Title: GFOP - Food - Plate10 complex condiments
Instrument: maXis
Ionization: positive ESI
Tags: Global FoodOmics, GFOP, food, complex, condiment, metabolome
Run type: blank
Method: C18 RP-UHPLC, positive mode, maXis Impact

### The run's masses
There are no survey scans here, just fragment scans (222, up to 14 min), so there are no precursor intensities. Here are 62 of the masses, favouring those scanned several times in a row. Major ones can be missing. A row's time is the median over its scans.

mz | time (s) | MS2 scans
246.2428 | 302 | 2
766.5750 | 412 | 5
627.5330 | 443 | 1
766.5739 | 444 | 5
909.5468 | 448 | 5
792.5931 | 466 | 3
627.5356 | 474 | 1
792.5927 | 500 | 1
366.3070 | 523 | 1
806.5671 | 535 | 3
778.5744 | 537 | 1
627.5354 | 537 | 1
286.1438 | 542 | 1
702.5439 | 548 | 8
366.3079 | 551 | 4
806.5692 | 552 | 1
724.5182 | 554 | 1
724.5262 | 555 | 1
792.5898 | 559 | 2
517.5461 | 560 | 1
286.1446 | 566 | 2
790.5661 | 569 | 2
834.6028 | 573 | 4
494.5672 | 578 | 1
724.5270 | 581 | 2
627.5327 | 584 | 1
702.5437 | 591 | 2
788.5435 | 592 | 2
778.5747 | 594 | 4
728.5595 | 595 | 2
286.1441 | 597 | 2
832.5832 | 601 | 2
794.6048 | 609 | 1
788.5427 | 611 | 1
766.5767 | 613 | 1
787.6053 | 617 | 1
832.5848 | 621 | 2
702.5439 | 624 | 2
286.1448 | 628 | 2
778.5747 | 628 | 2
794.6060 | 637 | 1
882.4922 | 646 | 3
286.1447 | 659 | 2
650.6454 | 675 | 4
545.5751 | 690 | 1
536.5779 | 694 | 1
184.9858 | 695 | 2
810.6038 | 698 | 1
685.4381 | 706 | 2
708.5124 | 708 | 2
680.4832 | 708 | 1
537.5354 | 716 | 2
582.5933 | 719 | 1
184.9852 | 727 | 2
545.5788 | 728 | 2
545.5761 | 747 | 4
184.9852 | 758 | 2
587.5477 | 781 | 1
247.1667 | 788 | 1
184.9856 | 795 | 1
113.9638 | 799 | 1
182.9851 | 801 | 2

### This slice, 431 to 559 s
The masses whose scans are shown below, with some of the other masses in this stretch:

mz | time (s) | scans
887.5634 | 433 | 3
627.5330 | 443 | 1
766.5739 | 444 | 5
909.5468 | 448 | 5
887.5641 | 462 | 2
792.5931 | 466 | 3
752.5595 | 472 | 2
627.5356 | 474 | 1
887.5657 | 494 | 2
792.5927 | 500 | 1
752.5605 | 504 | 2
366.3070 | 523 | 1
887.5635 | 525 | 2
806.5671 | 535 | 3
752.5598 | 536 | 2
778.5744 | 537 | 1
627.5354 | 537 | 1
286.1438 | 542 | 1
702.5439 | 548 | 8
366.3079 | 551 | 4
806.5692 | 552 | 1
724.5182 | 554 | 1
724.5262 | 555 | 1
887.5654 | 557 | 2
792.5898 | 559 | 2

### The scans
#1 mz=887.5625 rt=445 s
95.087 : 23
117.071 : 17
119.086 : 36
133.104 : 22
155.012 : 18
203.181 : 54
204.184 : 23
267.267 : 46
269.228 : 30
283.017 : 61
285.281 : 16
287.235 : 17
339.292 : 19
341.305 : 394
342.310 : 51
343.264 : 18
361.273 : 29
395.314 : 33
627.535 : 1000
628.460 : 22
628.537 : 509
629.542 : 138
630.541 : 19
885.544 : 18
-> Ion C47H84O13P+, likely [M+H]+ of C47H83O13P; structure open. Likely class: Glycerophospholipids.
Annotated peaks:
- 267.267 C18H35O+
- 283.017 C15H8O4P+
- 341.305 C21H41O3+
- 627.535 C41H71O4+

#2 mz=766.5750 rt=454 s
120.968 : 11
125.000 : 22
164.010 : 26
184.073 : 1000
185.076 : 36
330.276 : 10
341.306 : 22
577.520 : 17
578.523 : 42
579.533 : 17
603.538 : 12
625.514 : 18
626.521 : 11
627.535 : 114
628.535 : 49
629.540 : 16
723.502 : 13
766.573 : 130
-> Level 3: PC O-36:5 | C44H80NO7P | [M+H]+. Only the total of carbons and double bonds is known.
Annotated peaks:
- 627.535 C41H71O4+
- 766.573 C44H81NO7P+ precursor

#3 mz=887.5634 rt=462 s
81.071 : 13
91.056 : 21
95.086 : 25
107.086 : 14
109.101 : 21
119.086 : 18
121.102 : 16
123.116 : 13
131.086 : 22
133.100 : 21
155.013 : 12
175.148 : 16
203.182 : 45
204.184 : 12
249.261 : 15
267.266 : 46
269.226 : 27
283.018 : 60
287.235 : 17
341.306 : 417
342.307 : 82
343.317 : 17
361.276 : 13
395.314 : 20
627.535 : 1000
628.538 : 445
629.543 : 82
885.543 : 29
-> Ion C47H84O13P+, likely [M+H]+ of C47H83O13P; structure open. Likely class: Glycerophospholipids.
Annotated peaks:
- 267.266 C18H35O+
- 341.306 C21H41O3+
- 627.535 C41H71O4+

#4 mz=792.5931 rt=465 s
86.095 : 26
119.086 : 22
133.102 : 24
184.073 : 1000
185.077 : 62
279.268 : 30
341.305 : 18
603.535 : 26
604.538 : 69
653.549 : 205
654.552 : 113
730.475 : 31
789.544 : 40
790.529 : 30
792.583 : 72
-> Level 3: PC O-38:6 | C46H82NO7P | [M+H]+. Only the total of carbons and double bonds is known.

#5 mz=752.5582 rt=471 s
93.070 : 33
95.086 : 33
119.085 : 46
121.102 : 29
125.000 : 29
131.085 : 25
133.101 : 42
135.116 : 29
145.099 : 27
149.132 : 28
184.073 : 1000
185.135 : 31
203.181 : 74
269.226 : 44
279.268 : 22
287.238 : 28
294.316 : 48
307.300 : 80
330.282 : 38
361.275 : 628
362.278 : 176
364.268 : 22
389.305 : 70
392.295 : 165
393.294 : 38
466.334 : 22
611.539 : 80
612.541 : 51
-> The ion is C43H79NO7P+. Likely class: Glycerophospholipids.
Annotated peaks:
- 119.085 C9H11+
- 133.101 C10H13+
- 269.226 C20H29+
- 294.316 C20H40N+
- 307.300 C21H39O+
- 361.275 C23H37O3+
- 389.305 C25H41O3+
- 392.295 C27H38NO+
- 611.539 C41H71O3+

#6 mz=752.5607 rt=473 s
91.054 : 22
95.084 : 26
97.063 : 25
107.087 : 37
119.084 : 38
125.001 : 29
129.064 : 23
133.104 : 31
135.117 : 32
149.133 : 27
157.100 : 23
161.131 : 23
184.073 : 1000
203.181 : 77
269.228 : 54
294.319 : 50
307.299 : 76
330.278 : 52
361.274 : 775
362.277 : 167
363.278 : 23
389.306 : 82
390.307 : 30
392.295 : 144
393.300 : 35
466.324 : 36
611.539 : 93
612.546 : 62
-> The ion is C43H79NO7P+. Likely class: Glycerophospholipids.
Annotated peaks:
- 307.299 C21H39O+
- 330.278 C22H36NO+
- 361.274 C23H37O3+
- 389.306 C25H41O3+
- 392.295 C27H38NO+
- 611.539 C41H71O3+
- 612.546 C37H75NO3P+

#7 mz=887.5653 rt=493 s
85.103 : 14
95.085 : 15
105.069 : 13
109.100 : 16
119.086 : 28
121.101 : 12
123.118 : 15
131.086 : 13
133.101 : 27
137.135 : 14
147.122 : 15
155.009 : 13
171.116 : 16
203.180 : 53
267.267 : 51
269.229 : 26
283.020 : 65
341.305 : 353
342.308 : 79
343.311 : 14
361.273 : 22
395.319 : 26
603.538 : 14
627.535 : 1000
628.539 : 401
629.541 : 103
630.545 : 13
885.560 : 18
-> Ion C47H84O13P+, likely [M+H]+ of C47H83O13P; structure open. Likely class: Glycerophospholipids.
Annotated peaks:
- 203.180 C15H23+
- 267.267 C18H35O+
- 283.020 C8H12O9P+
- 341.305 C21H41O3+
- 627.535 C41H71O4+

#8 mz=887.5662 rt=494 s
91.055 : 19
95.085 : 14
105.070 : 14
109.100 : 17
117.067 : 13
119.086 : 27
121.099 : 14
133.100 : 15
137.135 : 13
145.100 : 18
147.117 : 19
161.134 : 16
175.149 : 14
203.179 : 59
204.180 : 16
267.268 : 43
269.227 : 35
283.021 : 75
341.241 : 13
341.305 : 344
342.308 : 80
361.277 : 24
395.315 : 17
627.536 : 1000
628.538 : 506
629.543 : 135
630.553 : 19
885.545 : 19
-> Ion C47H84O13P+, likely [M+H]+ of C47H83O13P; structure open. Likely class: Glycerophospholipids.
Annotated peaks:
- 203.179 C15H23+
- 267.268 C18H35O+
- 283.021 C8H12O9P+
- 341.305 C21H41O3+
- 627.536 C41H71O4+
- 628.538 C41H72O4+•

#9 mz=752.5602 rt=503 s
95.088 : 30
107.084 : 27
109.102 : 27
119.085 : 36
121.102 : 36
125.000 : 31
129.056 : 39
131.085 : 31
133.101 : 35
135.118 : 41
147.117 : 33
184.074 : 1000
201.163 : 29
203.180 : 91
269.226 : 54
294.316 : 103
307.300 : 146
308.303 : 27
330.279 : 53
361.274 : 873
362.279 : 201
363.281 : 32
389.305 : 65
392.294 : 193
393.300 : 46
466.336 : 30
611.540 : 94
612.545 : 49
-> The ion is C43H79NO7P+. Likely class: Glycerophospholipids.
Annotated peaks:
- 203.180 C15H23+
- 269.226 C20H29+
- 294.316 C20H40N+
- 307.300 C21H39O+
- 330.279 C22H36NO+
- 361.274 C23H37O3+
- 389.305 C25H41O3+
- 611.540 C41H71O3+
- 612.545 C37H75NO3P+

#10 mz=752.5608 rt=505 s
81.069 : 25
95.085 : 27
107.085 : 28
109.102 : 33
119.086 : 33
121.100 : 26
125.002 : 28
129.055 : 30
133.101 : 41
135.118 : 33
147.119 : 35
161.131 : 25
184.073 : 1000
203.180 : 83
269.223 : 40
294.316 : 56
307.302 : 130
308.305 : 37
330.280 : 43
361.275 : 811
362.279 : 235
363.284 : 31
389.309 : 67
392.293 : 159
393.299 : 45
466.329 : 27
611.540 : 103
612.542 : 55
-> The ion is C43H79NO7P+. Likely class: Glycerophospholipids.
Annotated peaks:
- 133.101 C10H13+
- 203.180 C15H23+
- 294.316 C20H40N+
- 330.280 C22H36NO+
- 361.275 C23H37O3+
- 611.540 C41H71O3+

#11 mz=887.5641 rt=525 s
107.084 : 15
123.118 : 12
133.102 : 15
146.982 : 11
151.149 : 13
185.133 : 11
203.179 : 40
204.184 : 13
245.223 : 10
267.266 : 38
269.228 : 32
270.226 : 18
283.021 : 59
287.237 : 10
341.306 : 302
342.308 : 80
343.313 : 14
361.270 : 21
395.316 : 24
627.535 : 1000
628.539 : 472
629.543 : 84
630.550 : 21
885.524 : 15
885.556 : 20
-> Ion C47H84O13P+, likely [M+H]+ of C47H83O13P; structure open. Likely class: Glycerophospholipids.
Annotated peaks:
- 203.179 C15H23+
- 283.021 C8H12O9P+
- 341.306 C21H41O3+
- 627.535 C41H71O4+

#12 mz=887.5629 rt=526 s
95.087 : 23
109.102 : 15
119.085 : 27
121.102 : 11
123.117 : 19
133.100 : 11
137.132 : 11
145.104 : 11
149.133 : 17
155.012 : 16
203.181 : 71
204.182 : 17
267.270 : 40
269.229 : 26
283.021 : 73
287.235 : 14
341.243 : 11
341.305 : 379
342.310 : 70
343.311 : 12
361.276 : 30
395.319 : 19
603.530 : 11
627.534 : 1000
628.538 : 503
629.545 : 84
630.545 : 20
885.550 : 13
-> Ion C47H84O13P+, likely [M+H]+ of C47H83O13P; structure open. Likely class: Glycerophospholipids.
Annotated peaks:
- 267.270 C18H35O+
- 283.021 C8H12O9P+
- 341.305 C21H41O3+
- 627.534 C41H71O4+
- 628.538 C41H72O4+•

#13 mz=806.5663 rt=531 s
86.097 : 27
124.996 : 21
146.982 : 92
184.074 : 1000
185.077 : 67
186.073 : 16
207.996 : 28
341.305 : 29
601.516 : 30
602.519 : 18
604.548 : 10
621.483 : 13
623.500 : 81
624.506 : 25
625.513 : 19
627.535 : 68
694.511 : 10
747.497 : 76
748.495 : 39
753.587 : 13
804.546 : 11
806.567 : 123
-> Ion C46H81NO8P+, likely [M+H]+ of C46H80NO8P; structure open. Likely class: Glycerophospholipids.
Annotated peaks:
- 627.535 C41H71O4+
- 747.497 C43H72O8P+ (C3H9N lost)
- 806.567 C46H81NO8P+ precursor

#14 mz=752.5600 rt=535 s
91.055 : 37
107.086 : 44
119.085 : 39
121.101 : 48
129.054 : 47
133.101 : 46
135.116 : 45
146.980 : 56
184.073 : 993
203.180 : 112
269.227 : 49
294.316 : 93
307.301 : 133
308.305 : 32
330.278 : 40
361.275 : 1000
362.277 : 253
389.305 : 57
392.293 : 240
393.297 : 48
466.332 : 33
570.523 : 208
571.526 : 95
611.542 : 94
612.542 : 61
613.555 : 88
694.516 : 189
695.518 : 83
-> The ion is C43H79NO7P+. Likely class: Glycerophospholipids.
Annotated peaks:
- 107.086 C8H11+
- 121.101 C9H13+
- 129.054 C6H9O3+
- 133.101 C10H13+
- 135.116 C10H15+
- 203.180 C15H23+
- 269.227 C20H29+
- 294.316 C20H40N+
- 307.301 C21H39O+
- 330.278 C22H36NO+
- 361.275 C23H37O3+
- 389.305 C25H41O3+
- 570.523 C38H68NO2+
- 611.542 C41H71O3+
- 613.555 C41H73O3+
- 694.516 C40H73NO6P+ (C3H6O lost)

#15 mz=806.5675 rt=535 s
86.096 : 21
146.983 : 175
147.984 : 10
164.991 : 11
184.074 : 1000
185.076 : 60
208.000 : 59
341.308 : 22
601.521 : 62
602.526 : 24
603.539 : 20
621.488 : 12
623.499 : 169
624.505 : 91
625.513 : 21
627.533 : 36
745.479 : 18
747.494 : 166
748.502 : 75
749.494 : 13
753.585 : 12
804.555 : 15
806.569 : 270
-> Ion C46H81NO8P+, likely [M+H]+ of C46H80NO8P; structure open. Likely class: Glycerophospholipids.
Annotated peaks:
- 208.000 C5H7NO6P+
- 747.494 C43H72O8P+ (C3H9N lost)
- 806.569 C46H81NO8P+ precursor

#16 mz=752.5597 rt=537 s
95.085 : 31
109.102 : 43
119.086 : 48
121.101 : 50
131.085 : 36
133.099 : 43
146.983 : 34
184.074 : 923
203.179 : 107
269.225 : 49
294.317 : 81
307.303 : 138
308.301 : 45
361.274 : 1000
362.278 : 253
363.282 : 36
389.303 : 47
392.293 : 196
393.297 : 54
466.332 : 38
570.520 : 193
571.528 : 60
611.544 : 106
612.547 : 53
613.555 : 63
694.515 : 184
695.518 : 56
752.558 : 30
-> The ion is C43H79NO7P+. Likely class: Glycerophospholipids.
Annotated peaks:
- 109.102 C8H13+
- 119.086 C9H11+
- 121.101 C9H13+
- 203.179 C15H23+
- 269.225 C20H29+
- 294.317 C20H40N+
- 361.274 C23H37O3+
- 389.303 C25H41O3+
- 613.555 C41H73O3+
- 694.515 C40H73NO6P+ (C3H6O lost)
- 752.558 C43H79NO7P+ precursor

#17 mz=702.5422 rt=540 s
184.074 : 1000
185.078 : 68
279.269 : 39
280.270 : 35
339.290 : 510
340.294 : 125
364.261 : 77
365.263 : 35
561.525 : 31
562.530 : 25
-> The ion is C39H77NO7P+. Likely class: Glycerophospholipids.
Annotated peaks:
- 339.290 C21H39O3+
- 364.261 C18H39NO4P+

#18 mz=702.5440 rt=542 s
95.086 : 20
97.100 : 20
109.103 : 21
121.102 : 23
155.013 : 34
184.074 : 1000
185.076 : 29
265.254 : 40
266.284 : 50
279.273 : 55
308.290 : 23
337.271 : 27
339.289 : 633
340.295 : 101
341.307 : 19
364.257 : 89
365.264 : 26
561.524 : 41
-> The ion is C39H77NO7P+. Likely class: Glycerophospholipids.
Annotated peaks:
- 266.284 C18H36N+
- 339.289 C21H39O3+
- 561.524 C37H69O3+

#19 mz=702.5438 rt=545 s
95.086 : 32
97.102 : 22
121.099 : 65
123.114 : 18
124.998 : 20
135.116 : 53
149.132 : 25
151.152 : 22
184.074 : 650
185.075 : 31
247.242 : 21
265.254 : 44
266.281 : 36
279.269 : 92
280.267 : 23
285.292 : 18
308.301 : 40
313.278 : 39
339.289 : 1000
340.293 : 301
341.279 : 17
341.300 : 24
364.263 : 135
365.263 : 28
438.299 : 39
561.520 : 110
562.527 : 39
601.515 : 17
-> The ion is C39H77NO7P+. Likely class: Glycerophospholipids.
Annotated peaks:
- 135.116 C10H15+
- 279.269 C19H35O+
- 339.289 C21H39O3+

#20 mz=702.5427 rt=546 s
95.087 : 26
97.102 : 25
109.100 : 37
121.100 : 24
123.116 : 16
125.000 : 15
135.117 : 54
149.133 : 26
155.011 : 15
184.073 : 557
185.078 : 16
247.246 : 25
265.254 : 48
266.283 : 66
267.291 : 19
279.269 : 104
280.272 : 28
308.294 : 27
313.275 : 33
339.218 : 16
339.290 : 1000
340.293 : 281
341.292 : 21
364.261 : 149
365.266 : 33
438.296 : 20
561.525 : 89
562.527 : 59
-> The ion is C39H77NO7P+. Likely class: Glycerophospholipids.
Annotated peaks:
- 135.117 C10H15+
- 266.283 C18H36N+
- 279.269 C19H35O+
- 339.290 C21H39O3+
- 364.261 C18H39NO4P+
- 561.525 C37H69O3+

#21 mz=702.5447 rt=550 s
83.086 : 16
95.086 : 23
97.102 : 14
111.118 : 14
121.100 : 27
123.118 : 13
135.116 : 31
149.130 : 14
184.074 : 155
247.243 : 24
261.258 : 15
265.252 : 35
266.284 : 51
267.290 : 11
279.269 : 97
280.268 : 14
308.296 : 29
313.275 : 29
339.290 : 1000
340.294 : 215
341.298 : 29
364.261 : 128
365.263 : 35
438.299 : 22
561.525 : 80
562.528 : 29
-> The ion is C39H77NO7P+. Likely class: Glycerophospholipids.
Annotated peaks:
- 266.284 C18H36N+
- 279.269 C19H35O+
- 339.290 C21H39O3+
- 561.525 C37H69O3+

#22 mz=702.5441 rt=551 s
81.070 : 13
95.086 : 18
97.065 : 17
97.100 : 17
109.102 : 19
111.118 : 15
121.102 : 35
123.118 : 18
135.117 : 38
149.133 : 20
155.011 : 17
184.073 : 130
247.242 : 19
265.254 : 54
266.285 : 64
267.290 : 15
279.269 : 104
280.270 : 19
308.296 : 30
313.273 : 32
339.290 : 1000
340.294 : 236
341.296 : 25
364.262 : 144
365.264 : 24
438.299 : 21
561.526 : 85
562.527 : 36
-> The ion is C39H77NO7P+. Likely class: Glycerophospholipids.
Annotated peaks:
- 265.254 C18H33O+
- 266.285 C18H36N+
- 279.269 C19H35O+
- 339.290 C21H39O3+
- 561.526 C37H69O3+

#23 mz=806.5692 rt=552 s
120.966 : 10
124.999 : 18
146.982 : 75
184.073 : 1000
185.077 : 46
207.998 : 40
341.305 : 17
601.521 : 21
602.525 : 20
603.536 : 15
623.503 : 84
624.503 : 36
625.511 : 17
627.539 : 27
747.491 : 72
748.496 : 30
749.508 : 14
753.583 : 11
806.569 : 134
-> Ion C46H81NO8P+, likely [M+H]+ of C46H80NO8P; structure open. Likely class: Glycerophospholipids.
Annotated peaks:
- 747.491 C43H72O8P+ (C3H9N lost)
- 806.569 C46H81NO8P+ precursor

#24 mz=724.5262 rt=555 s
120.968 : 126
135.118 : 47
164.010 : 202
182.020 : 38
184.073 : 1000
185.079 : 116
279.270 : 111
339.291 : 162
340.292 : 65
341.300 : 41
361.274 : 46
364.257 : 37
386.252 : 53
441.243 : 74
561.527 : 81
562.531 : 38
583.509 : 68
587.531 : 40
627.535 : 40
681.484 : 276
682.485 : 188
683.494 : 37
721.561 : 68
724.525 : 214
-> The ion is C39H76NNaO7P+. Likely class: Glycerophospholipids. Another ion of the same compound would help confirm this.
Annotated peaks:
- 120.968 C2H2O4P+
- 185.079 C7H14NaO4+
- 339.291 C21H39O3+
- 361.274 C23H37O3+
- 561.527 C37H69O3+
- 681.484 C37H71NaO7P+ (C2H5N lost)
- 724.525 C39H76NNaO7P+ precursor

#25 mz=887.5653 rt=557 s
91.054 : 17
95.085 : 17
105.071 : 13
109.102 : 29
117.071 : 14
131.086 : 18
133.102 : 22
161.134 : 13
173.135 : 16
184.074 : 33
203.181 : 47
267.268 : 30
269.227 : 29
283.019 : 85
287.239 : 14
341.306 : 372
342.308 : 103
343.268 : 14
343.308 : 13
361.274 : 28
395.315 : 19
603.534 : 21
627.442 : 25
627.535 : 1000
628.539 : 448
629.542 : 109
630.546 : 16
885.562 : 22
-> Ion C47H84O13P+, likely [M+H]+ of C47H83O13P; structure open. Likely class: Glycerophospholipids.
Annotated peaks:
- 283.019 C8H12O9P+
- 341.306 C21H41O3+
- 627.535 C41H71O4+

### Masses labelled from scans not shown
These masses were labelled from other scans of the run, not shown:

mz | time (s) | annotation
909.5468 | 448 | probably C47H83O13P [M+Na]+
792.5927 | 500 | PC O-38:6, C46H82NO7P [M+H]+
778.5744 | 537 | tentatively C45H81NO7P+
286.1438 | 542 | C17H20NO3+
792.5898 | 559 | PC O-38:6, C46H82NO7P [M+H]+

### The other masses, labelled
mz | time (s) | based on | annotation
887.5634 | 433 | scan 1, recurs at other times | probably C47H83O13P [M+H]+ (perhaps background, or a peak's tail)
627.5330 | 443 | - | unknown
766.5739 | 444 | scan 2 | PC O-36:5, C44H80NO7P [M+H]+
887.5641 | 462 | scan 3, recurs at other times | probably C47H83O13P [M+H]+ (perhaps background, or a peak's tail)
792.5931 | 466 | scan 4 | PC O-38:6, C46H82NO7P [M+H]+
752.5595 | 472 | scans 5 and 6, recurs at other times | C43H79NO7P+ (perhaps background, or a peak's tail)
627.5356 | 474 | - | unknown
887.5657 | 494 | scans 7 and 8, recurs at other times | probably C47H83O13P [M+H]+ (perhaps background, or a peak's tail)
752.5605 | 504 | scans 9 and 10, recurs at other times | C43H79NO7P+ (perhaps background, or a peak's tail)
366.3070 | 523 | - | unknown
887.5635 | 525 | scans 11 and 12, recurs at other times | probably C47H83O13P [M+H]+ (perhaps background, or a peak's tail)
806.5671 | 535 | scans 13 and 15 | probably C46H80NO8P [M+H]+
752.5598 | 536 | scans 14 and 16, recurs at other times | C43H79NO7P+ (perhaps background, or a peak's tail)
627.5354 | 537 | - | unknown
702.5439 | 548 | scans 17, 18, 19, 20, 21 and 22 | C39H77NO7P+
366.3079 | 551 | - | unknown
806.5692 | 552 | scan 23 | probably C46H80NO8P [M+H]+
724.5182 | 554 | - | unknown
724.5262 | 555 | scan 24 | probably C39H76NNaO7P+
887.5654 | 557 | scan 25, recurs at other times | probably C47H83O13P [M+H]+ (perhaps background, or a peak's tail)